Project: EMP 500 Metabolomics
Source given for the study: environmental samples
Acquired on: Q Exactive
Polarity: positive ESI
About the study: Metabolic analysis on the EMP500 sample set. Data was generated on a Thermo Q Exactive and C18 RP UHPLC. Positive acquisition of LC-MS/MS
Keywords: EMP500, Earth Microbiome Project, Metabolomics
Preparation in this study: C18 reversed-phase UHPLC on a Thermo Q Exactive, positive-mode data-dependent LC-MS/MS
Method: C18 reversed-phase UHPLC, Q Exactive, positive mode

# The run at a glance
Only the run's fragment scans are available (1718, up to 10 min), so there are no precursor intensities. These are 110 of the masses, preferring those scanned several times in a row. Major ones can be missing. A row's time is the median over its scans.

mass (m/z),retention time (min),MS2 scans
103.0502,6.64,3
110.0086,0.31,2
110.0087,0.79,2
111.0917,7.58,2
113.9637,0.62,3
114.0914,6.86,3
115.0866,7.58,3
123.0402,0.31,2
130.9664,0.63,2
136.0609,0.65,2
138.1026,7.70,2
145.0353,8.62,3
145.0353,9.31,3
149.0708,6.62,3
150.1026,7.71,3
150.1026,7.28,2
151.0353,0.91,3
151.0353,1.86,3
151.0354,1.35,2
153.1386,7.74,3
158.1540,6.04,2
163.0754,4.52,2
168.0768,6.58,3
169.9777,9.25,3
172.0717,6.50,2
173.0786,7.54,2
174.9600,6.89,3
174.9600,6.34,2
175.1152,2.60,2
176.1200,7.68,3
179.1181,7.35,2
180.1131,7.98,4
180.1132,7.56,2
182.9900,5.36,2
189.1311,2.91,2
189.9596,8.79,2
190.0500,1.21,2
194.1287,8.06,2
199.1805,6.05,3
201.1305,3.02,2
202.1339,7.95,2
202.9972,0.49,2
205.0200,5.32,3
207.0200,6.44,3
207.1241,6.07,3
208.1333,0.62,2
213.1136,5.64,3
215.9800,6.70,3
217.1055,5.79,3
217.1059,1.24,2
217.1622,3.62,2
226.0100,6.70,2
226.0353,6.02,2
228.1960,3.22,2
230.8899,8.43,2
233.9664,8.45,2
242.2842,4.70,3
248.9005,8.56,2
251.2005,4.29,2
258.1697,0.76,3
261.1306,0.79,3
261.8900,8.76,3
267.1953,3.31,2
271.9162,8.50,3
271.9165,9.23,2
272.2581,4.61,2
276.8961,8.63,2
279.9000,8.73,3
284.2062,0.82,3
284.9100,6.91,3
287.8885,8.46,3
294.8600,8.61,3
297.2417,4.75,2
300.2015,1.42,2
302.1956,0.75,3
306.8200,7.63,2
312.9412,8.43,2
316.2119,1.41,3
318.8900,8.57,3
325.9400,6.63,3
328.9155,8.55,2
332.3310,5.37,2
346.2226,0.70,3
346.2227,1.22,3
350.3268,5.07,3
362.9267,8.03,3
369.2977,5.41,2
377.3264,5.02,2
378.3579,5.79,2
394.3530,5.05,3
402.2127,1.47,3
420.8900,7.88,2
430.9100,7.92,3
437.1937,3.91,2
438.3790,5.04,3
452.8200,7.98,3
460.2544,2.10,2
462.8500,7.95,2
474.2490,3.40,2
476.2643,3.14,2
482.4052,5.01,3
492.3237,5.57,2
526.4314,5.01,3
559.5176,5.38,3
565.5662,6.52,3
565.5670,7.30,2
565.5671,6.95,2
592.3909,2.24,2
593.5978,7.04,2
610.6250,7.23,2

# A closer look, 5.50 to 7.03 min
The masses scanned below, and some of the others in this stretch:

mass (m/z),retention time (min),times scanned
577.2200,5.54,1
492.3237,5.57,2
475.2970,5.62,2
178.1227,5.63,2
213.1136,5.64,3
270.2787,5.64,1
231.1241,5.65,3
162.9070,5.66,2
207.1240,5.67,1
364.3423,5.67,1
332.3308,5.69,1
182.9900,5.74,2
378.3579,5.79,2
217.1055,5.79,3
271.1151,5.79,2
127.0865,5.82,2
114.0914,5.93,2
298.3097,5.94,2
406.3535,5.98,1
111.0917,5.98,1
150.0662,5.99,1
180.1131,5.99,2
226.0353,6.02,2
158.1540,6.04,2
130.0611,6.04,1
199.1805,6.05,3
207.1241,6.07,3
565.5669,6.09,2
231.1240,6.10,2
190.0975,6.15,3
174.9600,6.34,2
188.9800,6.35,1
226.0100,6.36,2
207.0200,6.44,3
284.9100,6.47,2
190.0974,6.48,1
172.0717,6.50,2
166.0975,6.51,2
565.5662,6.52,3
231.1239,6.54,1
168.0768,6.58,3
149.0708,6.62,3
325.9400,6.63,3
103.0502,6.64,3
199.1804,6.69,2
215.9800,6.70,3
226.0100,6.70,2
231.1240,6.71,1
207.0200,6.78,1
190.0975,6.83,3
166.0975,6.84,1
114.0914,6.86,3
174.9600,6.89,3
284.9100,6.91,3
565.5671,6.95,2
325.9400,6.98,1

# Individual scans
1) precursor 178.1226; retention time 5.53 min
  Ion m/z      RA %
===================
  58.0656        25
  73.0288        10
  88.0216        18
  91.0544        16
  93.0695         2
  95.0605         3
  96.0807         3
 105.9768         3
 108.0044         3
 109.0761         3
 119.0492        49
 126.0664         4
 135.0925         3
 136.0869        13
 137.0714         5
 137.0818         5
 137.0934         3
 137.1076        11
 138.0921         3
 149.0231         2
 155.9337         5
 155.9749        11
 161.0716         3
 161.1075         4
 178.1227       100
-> Composition C11H16NO+; not identified further.
Ranked candidates for C11H16NO [M]+:
- trimethyl(phenacyl)azanium, C[N+](C)(C)CC(=O)c1ccccc1: 40%
- (2-formylphenyl)methyl-trimethylazanium, C[N+](C)(C)Cc1ccccc1C=O: 14%
- (3-formylphenyl)methyl-trimethylazanium, C[N+](C)(C)Cc1cccc(C=O)c1: 10%
- (4-formylphenyl)methyl-trimethylazanium, C[N+](C)(C)Cc1ccc(C=O)cc1: 3%
- something else: 33%
Assigned peaks:
- 178.1227 = C11H16NO+ precursor
- 138.0921 = C8H12NO+ loss of C3H4
- 119.0492 = C8H7O+ loss of C3H9N
- 96.0807 = C6H10N+ loss of C5H6O
- 93.0695 = C7H9+ loss of C4H7NO
- 91.0544 = C7H7+ loss of C4H9NO
- 58.0656 = C3H8N+

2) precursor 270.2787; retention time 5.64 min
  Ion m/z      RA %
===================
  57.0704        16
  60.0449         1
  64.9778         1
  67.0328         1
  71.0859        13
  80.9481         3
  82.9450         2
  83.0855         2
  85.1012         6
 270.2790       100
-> Composition C17H36NO+; not identified further.
Assigned peaks:
- 270.2790 = C17H36NO+ precursor
- 85.1012 = C6H13+
- 83.0855 = C6H11+
- 71.0859 = C5H11+
- 60.0449 = C2H6NO+
- 57.0704 = C4H9+

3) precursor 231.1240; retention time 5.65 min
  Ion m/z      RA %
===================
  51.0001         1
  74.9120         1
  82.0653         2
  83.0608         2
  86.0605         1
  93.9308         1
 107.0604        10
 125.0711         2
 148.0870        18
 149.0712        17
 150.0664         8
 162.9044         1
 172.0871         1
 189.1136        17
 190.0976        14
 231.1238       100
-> Composition C12H15N4O+; not identified further.
Assigned peaks:
- 231.1238 = C12H15N4O+ precursor
- 190.0976 = C10H12N3O+ loss of C2H3N
- 189.1136 = C10H13N4+ loss of C2H2O
- 172.0871 = C10H10N3+ loss of C2H5NO
- 150.0664 = C7H8N3O+ loss of C5H7N
- 149.0712 = C8H9N2O+ loss of C4H6N2
- 148.0870 = C8H10N3+ loss of C4H5NO
- 125.0711 = C6H9N2O+
- 107.0604 = C6H7N2+
- 86.0605 = C4H8NO+
- 83.0608 = C4H7N2+
- 82.0653 = C5H8N+

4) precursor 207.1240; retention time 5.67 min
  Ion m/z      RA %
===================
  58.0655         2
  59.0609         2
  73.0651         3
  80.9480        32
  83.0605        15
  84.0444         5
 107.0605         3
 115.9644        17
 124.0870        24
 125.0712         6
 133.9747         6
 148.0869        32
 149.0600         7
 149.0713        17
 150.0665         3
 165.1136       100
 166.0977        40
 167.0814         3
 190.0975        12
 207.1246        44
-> Composition C10H15N4O+; not identified further.
Assigned peaks:
- 207.1246 = C10H15N4O+ precursor
- 190.0975 = C10H12N3O+ loss of NH3
- 166.0977 = C8H12N3O+ loss of C2H3N
- 165.1136 = C8H13N4+ loss of C2H2O
- 149.0713 = C8H9N2O+ loss of C2H6N2
- 148.0869 = C8H10N3+ loss of C2H5NO
- 125.0712 = C6H9N2O+ loss of C4H6N2
- 124.0870 = C6H10N3+ loss of C4H5NO
- 84.0444 = C4H6NO+
- 83.0605 = C4H7N2+

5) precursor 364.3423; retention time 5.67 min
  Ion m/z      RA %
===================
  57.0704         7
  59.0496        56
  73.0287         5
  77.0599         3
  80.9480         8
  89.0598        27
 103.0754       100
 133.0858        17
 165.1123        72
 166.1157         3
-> Likely formula C20H42O4 ([M+NH4]+, ion C20H46NO4+). Class: Organooxygen compounds.
Ranked candidates for C20H42O4 [M+NH4]+:
- 1-[2-[2-(2-methoxyethoxy)ethoxy]ethoxy]tridecane, CCCCCCCCCCCCCOCCOCCOCCOC: 49%
- CCCCCCCCCCCC(C)OCCOCCOCCOC (in silico): 4%
- something else: 47%
Assigned peaks:
- 165.1123 = C7H17O4+
- 103.0754 = C5H11O2+
- 73.0287 = C3H5O2+
- 59.0496 = C3H7O+
- 57.0704 = C4H9+

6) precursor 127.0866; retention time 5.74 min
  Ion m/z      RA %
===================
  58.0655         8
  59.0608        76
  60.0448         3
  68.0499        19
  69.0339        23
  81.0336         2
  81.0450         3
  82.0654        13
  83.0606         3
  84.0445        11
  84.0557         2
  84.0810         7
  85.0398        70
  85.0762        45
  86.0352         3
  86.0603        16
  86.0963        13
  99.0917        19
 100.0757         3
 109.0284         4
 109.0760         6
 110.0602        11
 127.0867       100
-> Likely formula C6H10N2O ([M+H]+, ion C6H11N2O+).
Ranked candidates for C6H10N2O [M+H]+:
- 2,4-dimethyl-4,5-dihydro-1H-pyrimidin-6-one, CC1=NC(C)CC(=O)N1: 27%
- 2-methyl-1,4,5,6-tetrahydro-1,3-diazepin-7-one, CC1=NCCCC(=O)N1: 6%
- something else: 67%
Assigned peaks:
- 127.0867 = C6H11N2O+ precursor
- 110.0602 = C6H8NO+ loss of NH3
- 109.0760 = C6H9N2+ loss of H2O
- 99.0917 = C5H11N2+ loss of CO
- 86.0603 = C4H8NO+ loss of C2H3N
- 85.0762 = C4H9N2+ loss of C2H2O
- 85.0398 = C3H5N2O+ loss of C3H6
- 84.0810 = C5H10N+ loss of HNCO
- 84.0445 = C4H6NO+ loss of C2H5N
- 82.0654 = C5H8N+ loss of CH3NO
- 81.0450 = C4H5N2+ loss of C2H6O
- 69.0339 = C4H5O+ loss of C2H6N2
- 68.0499 = C4H6N+ loss of C2H5NO
- 60.0448 = C2H6NO+ loss of C4H5N
- 59.0608 = C2H7N2+ loss of C4H4O
- 58.0655 = C3H8N+ loss of C3H3NO

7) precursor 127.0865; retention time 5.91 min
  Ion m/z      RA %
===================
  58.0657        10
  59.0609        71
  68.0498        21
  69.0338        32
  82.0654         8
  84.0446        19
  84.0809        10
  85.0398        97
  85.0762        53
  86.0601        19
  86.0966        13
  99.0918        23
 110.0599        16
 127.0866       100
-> Composition C6H11N2O+; not identified further.
Assigned peaks:
- 127.0866 = C6H11N2O+ precursor
- 110.0599 = C6H8NO+ loss of NH3
- 99.0918 = C5H11N2+ loss of CO
- 86.0601 = C4H8NO+ loss of C2H3N
- 85.0762 = C4H9N2+ loss of C2H2O
- 85.0398 = C3H5N2O+ loss of C3H6
- 84.0809 = C5H10N+ loss of HNCO
- 84.0446 = C4H6NO+ loss of C2H5N
- 82.0654 = C5H8N+ loss of CH3NO
- 69.0338 = C4H5O+ loss of C2H6N2
- 68.0498 = C4H6N+ loss of C2H5NO
- 59.0609 = C2H7N2+ loss of C4H4O
- 58.0657 = C3H8N+ loss of C3H3NO

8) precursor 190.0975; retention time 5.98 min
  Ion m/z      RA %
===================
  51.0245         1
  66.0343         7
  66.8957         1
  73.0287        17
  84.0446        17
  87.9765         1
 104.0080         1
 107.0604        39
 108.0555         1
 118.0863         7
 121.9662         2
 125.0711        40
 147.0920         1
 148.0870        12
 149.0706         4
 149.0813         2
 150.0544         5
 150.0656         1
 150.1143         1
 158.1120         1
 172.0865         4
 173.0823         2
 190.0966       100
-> Composition C10H12N3O+; not identified further.
Assigned peaks:
- 190.0966 = C10H12N3O+ precursor
- 172.0865 = C10H10N3+ loss of H2O
- 149.0706 = C8H9N2O+ loss of C2H3N
- 148.0870 = C8H10N3+ loss of C2H2O
- 125.0711 = C6H9N2O+ loss of C4H3N
- 107.0604 = C6H7N2+ loss of C4H5NO
- 84.0446 = C4H6NO+
- 66.0343 = C4H4N+

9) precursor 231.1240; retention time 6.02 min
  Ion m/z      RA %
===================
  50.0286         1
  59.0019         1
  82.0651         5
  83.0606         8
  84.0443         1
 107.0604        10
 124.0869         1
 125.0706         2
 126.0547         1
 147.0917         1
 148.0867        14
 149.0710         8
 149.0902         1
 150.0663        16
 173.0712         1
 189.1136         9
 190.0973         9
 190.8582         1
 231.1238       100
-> Composition C12H15N4O+; not identified further.
Assigned peaks:
- 231.1238 = C12H15N4O+ precursor
- 190.0973 = C10H12N3O+ loss of C2H3N
- 189.1136 = C10H13N4+ loss of C2H2O
- 173.0712 = C10H9N2O+ loss of C2H6N2
- 150.0663 = C7H8N3O+ loss of C5H7N
- 149.0710 = C8H9N2O+ loss of C4H6N2
- 148.0867 = C8H10N3+ loss of C4H5NO
- 147.0917 = C9H11N2+ loss of C3H4N2O
- 125.0706 = C6H9N2O+
- 124.0869 = C6H10N3+
- 107.0604 = C6H7N2+
- 84.0443 = C4H6NO+
- 83.0606 = C4H7N2+
- 82.0651 = C5H8N+

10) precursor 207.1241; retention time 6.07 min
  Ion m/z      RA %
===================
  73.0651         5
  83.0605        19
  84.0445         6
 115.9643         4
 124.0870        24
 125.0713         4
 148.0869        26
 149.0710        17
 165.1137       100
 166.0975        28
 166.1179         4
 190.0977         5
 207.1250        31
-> Likely formula C10H14N4O ([M+H]+, ion C10H15N4O+).
Assigned peaks:
- 207.1250 = C10H15N4O+ precursor
- 190.0977 = C10H12N3O+ loss of NH3
- 166.0975 = C8H12N3O+ loss of C2H3N
- 165.1137 = C8H13N4+ loss of C2H2O
- 149.0710 = C8H9N2O+ loss of C2H6N2
- 148.0869 = C8H10N3+ loss of C2H5NO
- 124.0870 = C6H10N3+ loss of C4H5NO
- 84.0445 = C4H6NO+
- 83.0605 = C4H7N2+
- 73.0651 = C4H9O+

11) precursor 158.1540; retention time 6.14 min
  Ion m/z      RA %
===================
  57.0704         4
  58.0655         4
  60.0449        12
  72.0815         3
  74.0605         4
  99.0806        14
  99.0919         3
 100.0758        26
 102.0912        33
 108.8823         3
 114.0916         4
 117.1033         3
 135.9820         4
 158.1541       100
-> Likely formula C9H19NO ([M+H]+, ion C9H20NO+).
Ranked candidates for C9H19NO [M+H]+:
- N,N-dibutylformamide, CCCCN(C=O)CCCC: 8%
- N-heptylacetamide, CCCCCCCNC(C)=O: 5%
- 3-methyl-N-propylpentanamide, CCCNC(=O)CC(C)CC: 5%
- something else: 82%
Assigned peaks:
- 158.1541 = C9H20NO+ precursor
- 114.0916 = C6H12NO+ loss of C3H8
- 102.0912 = C5H12NO+ loss of C4H8
- 100.0758 = C5H10NO+ loss of C4H10
- 99.0806 = C6H11O+ loss of C3H9N
- 74.0605 = C3H8NO+ loss of C6H12
- 72.0815 = C4H10N+ loss of C5H10O
- 60.0449 = C2H6NO+ loss of C7H14
- 58.0655 = C3H8N+
- 57.0704 = C4H9+

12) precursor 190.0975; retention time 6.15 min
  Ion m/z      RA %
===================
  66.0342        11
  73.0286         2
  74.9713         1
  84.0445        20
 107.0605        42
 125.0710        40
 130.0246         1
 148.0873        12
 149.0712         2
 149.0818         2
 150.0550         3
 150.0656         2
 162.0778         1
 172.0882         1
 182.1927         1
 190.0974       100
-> Composition C10H12N3O+; not identified further.
Assigned peaks:
- 190.0974 = C10H12N3O+ precursor
- 150.0656 = C7H8N3O+ loss of C3H4
- 149.0712 = C8H9N2O+ loss of C2H3N
- 148.0873 = C8H10N3+ loss of C2H2O
- 125.0710 = C6H9N2O+ loss of C4H3N
- 107.0605 = C6H7N2+ loss of C4H5NO
- 84.0445 = C4H6NO+
- 66.0342 = C4H4N+

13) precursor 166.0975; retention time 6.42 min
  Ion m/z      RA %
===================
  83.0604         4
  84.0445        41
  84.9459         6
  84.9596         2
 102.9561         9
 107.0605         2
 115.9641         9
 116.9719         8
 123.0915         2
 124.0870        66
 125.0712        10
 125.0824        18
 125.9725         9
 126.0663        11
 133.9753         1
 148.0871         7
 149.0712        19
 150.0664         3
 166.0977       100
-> Composition C8H12N3O+; not identified further.
Assigned peaks:
- 166.0977 = C8H12N3O+ precursor
- 149.0712 = C8H9N2O+ loss of NH3
- 148.0871 = C8H10N3+ loss of H2O
- 126.0663 = C5H8N3O+ loss of C3H4
- 125.0712 = C6H9N2O+ loss of C2H3N
- 124.0870 = C6H10N3+ loss of C2H2O
- 84.0445 = C4H6NO+ loss of C4H6N2
- 83.0604 = C4H7N2+ loss of C4H5NO

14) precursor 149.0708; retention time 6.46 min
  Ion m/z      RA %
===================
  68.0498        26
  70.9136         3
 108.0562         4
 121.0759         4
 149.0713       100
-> Likely formula C8H8N2O ([M+H]+, ion C8H9N2O+).
Ranked candidates for C8H8N2O [M+H]+:
- 3-(4-methylpyrimidin-2-yl)prop-2-yn-1-ol, Cc1ccnc(C#CCO)n1: 9%
- 3-amino-4,5-bis(ethenyl)pyrrol-2-one, C=CC1=NC(=O)C(N)=C1C=C: 5%
- 2-(3-cyclopropyl-1,2-oxazol-5-yl)acetonitrile, N#CCc1cc(C2CC2)no1: 5%
- something else: 81%
Assigned peaks:
- 149.0713 = C8H9N2O+ precursor
- 121.0759 = C7H9N2+ loss of CO
- 108.0562 = C7H8O+•
- 68.0498 = C4H6N+ loss of C4H3NO

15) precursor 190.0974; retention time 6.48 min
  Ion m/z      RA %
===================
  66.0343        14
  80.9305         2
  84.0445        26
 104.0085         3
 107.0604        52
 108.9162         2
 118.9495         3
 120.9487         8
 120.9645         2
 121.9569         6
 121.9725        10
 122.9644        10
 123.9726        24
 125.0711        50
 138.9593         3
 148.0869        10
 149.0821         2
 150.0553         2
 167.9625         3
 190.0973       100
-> Likely formula C10H11N3O ([M+H]+, ion C10H12N3O+).
Ranked candidates for C10H11N3O [M+H]+:
- Cc1cc(C)n2c(=O)cc(C)nc2n1 (in silico): 20%
- something else: 80%
Assigned peaks:
- 190.0973 = C10H12N3O+ precursor
- 148.0869 = C8H10N3+ loss of C2H2O
- 125.0711 = C6H9N2O+ loss of C4H3N
- 107.0604 = C6H7N2+ loss of C4H5NO
- 84.0445 = C4H6NO+
- 66.0343 = C4H4N+

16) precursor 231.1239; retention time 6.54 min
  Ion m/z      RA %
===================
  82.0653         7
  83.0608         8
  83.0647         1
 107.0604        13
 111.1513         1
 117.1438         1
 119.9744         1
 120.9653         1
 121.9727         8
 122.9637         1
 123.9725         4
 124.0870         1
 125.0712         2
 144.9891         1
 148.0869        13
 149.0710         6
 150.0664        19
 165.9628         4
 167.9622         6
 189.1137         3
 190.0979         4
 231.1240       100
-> Likely formula C12H14N4O ([M+H]+, ion C12H15N4O+).
Ranked candidates for C12H14N4O [M+H]+:
- Cc1cc(-n2c(C)nc(C)cc2=O)nc(C)n1 (in silico): 6%
- Cc1cc(N2N=C(C3CC3)CC2=O)nc(C)n1: 4%
- something else: 90%
Assigned peaks:
- 231.1240 = C12H15N4O+ precursor
- 190.0979 = C10H12N3O+ loss of C2H3N
- 189.1137 = C10H13N4+ loss of C2H2O
- 150.0664 = C7H8N3O+ loss of C5H7N
- 149.0710 = C8H9N2O+ loss of C4H6N2
- 148.0869 = C8H10N3+ loss of C4H5NO
- 125.0712 = C6H9N2O+
- 124.0870 = C6H10N3+
- 107.0604 = C6H7N2+
- 83.0608 = C4H7N2+
- 82.0653 = C5H8N+

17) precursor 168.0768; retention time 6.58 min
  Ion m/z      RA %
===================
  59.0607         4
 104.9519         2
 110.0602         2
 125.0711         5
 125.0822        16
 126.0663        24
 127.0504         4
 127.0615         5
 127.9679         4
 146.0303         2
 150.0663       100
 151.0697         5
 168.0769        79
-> Likely formula C7H9N3O2 ([M+H]+, ion C7H10N3O2+).
Ranked candidates for C7H9N3O2 [M+H]+:
- N-(6-methoxypyrimidin-4-yl)acetamide, COc1cc(NC(C)=O)ncn1: 6%
- CC(=O)c1c(N)nc(C)[nH]c1=O (in silico): 4%
- N-(2-methyl-6-oxo-1H-pyrimidin-4-yl)acetamide, CC(=O)Nc1cc(=O)[nH]c(C)n1 (in silico): 3%
- something else: 87%
Assigned peaks:
- 168.0769 = C7H10N3O2+ precursor
- 150.0663 = C7H8N3O+ loss of H2O
- 127.0504 = C5H7N2O2+ loss of C2H3N
- 126.0663 = C5H8N3O+ loss of C2H2O
- 125.0711 = C6H9N2O+ loss of HNCO
- 59.0607 = C2H7N2+

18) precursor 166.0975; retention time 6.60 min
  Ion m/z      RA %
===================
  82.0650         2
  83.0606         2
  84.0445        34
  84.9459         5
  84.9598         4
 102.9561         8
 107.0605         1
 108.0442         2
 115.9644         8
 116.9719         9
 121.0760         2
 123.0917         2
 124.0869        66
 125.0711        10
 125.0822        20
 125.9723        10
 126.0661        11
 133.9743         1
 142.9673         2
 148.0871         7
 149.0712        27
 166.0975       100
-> Composition C8H12N3O+; not identified further.
Assigned peaks:
- 166.0975 = C8H12N3O+ precursor
- 149.0712 = C8H9N2O+ loss of NH3
- 148.0871 = C8H10N3+ loss of H2O
- 126.0661 = C5H8N3O+ loss of C3H4
- 125.0711 = C6H9N2O+ loss of C2H3N
- 124.0869 = C6H10N3+ loss of C2H2O
- 84.0445 = C4H6NO+ loss of C4H6N2

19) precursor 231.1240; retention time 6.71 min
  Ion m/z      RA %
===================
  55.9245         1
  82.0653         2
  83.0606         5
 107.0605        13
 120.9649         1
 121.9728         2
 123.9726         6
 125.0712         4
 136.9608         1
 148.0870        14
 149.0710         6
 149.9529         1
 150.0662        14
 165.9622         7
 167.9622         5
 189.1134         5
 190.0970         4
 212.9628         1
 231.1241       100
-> Composition C12H15N4O+; not identified further.
Assigned peaks:
- 231.1241 = C12H15N4O+ precursor
- 190.0970 = C10H12N3O+ loss of C2H3N
- 189.1134 = C10H13N4+ loss of C2H2O
- 150.0662 = C7H8N3O+ loss of C5H7N
- 149.0710 = C8H9N2O+ loss of C4H6N2
- 148.0870 = C8H10N3+ loss of C4H5NO
- 125.0712 = C6H9N2O+
- 107.0605 = C6H7N2+
- 83.0606 = C4H7N2+
- 82.0653 = C5H8N+

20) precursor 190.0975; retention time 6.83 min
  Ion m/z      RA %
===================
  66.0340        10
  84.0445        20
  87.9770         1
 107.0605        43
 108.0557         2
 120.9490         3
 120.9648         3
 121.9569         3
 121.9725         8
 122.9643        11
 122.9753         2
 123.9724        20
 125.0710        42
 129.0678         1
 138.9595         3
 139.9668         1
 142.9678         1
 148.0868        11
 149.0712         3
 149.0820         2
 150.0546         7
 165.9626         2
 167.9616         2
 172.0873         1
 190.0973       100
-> Likely formula C10H11N3O ([M+H]+, ion C10H12N3O+).
Ranked candidates for C10H11N3O [M+H]+:
- Cc1cc(C)n2c(=O)cc(C)nc2n1 (in silico): 20%
- something else: 80%
Assigned peaks:
- 190.0973 = C10H12N3O+ precursor
- 149.0712 = C8H9N2O+ loss of C2H3N
- 148.0868 = C8H10N3+ loss of C2H2O
- 125.0710 = C6H9N2O+ loss of C4H3N
- 107.0605 = C6H7N2+ loss of C4H5NO
- 84.0445 = C4H6NO+
- 66.0340 = C4H4N+

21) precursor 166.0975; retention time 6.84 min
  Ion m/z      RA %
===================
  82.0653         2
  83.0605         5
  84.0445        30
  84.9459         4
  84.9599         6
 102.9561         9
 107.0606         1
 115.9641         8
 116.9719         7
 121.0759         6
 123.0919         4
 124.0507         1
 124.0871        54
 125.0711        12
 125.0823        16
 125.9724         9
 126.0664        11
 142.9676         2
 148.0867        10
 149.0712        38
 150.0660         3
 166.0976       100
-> Composition C8H12N3O+; not identified further.
Assigned peaks:
- 166.0976 = C8H12N3O+ precursor
- 150.0660 = C7H8N3O+ loss of CH4
- 149.0712 = C8H9N2O+ loss of NH3
- 148.0867 = C8H10N3+ loss of H2O
- 126.0664 = C5H8N3O+ loss of C3H4
- 125.0711 = C6H9N2O+ loss of C2H3N
- 124.0871 = C6H10N3+ loss of C2H2O
- 123.0919 = C7H11N2+ loss of HNCO
- 121.0759 = C7H9N2+ loss of CH3NO
- 84.0445 = C4H6NO+ loss of C4H6N2
- 83.0605 = C4H7N2+ loss of C4H5NO
- 82.0653 = C5H8N+ loss of C3H4N2O

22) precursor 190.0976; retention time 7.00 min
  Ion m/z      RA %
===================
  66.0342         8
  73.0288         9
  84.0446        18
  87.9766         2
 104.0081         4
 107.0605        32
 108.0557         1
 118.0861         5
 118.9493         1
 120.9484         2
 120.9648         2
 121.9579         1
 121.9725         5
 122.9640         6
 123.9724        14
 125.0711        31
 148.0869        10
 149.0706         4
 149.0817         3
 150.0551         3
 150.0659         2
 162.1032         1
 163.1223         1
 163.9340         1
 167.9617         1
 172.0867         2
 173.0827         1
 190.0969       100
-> Likely formula C10H11N3O ([M+H]+, ion C10H12N3O+).
Ranked candidates for C10H11N3O [M+H]+:
- Cc1cc(C)n2c(=O)cc(C)nc2n1 (in silico): 20%
- something else: 80%
Assigned peaks:
- 190.0969 = C10H12N3O+ precursor
- 172.0867 = C10H10N3+ loss of H2O
- 150.0659 = C7H8N3O+ loss of C3H4
- 149.0706 = C8H9N2O+ loss of C2H3N
- 148.0869 = C8H10N3+ loss of C2H2O
- 125.0711 = C6H9N2O+ loss of C4H3N
- 108.0557 = C5H6N3+ loss of C5H6O
- 107.0605 = C6H7N2+ loss of C4H5NO
- 84.0446 = C4H6NO+
- 66.0342 = C4H4N+

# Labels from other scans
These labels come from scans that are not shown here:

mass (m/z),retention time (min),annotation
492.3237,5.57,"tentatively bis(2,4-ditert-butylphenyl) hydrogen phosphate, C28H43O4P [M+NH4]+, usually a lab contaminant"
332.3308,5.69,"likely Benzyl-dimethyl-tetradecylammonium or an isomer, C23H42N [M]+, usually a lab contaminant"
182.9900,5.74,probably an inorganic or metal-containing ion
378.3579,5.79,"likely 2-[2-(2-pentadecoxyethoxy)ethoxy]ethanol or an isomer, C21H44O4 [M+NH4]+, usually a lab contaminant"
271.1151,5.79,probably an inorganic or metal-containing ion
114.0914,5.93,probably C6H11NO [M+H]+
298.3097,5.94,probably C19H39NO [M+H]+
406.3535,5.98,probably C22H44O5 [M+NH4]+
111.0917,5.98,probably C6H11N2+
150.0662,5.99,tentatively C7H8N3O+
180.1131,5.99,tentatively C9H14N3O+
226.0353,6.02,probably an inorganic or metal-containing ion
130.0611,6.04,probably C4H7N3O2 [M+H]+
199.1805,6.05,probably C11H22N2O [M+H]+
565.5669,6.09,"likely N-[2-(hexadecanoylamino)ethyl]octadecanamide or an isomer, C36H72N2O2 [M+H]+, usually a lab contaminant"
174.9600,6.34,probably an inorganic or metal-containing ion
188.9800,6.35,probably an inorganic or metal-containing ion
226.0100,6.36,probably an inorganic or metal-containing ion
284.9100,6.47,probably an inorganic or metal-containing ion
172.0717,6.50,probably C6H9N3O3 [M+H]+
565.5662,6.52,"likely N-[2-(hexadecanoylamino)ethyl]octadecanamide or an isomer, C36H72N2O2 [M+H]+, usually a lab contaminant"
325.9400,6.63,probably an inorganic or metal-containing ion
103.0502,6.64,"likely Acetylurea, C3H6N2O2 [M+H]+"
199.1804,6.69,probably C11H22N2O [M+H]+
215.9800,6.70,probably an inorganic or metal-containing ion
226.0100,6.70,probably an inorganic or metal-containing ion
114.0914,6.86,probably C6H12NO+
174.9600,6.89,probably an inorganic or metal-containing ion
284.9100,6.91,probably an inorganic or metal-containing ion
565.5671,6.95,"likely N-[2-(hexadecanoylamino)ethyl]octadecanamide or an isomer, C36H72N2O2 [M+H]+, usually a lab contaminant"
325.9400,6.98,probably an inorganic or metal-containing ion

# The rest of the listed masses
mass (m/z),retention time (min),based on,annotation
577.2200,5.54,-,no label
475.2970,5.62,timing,"probably [M+H]+ of the molecule that gives 492.3237 (C28H43O4P), usually a lab contaminant"
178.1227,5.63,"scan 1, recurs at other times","C11H16NO+ (perhaps background, or a peak's tail)"
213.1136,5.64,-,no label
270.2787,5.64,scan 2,C17H36NO+
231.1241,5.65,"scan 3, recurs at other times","C12H15N4O+ (perhaps background, or a peak's tail)"
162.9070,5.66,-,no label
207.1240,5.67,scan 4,C10H15N4O+
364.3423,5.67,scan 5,"probably C20H42O4 [M+NH4]+, in a PEG-type series, so probably a contaminant"
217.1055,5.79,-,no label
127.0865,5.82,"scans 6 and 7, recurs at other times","probably C6H10N2O [M+H]+ (perhaps background, or a peak's tail)"
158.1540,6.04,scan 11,probably C9H19NO [M+H]+
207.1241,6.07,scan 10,probably C10H14N4O [M+H]+
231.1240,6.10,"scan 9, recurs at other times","C12H15N4O+ (perhaps background, or a peak's tail)"
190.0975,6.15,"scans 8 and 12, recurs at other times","C10H12N3O+ (perhaps background, or a peak's tail)"
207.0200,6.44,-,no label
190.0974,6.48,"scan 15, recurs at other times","probably C10H11N3O [M+H]+ (perhaps background, or a peak's tail)"
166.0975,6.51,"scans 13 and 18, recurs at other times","C8H12N3O+ (perhaps background, or a peak's tail)"
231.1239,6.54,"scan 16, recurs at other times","probably C12H14N4O [M+H]+ (perhaps background, or a peak's tail)"
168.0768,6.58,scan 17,probably C7H9N3O2 [M+H]+
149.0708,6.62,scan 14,probably C8H8N2O [M+H]+
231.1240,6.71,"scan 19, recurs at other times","C12H15N4O+ (perhaps background, or a peak's tail)"
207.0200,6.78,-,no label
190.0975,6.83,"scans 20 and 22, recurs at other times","probably C10H11N3O [M+H]+ (perhaps background, or a peak's tail)"
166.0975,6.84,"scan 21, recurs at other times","C8H12N3O+ (perhaps background, or a peak's tail)"

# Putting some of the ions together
- At 5.57 min, 2 masses probably come from one molecule, tentatively bis(2,4-ditert-butylphenyl) hydrogen phosphate (C28H43O4P), usually a lab contaminant: 492.3237 [M+NH4]+ and 475.2970 [M+H]+.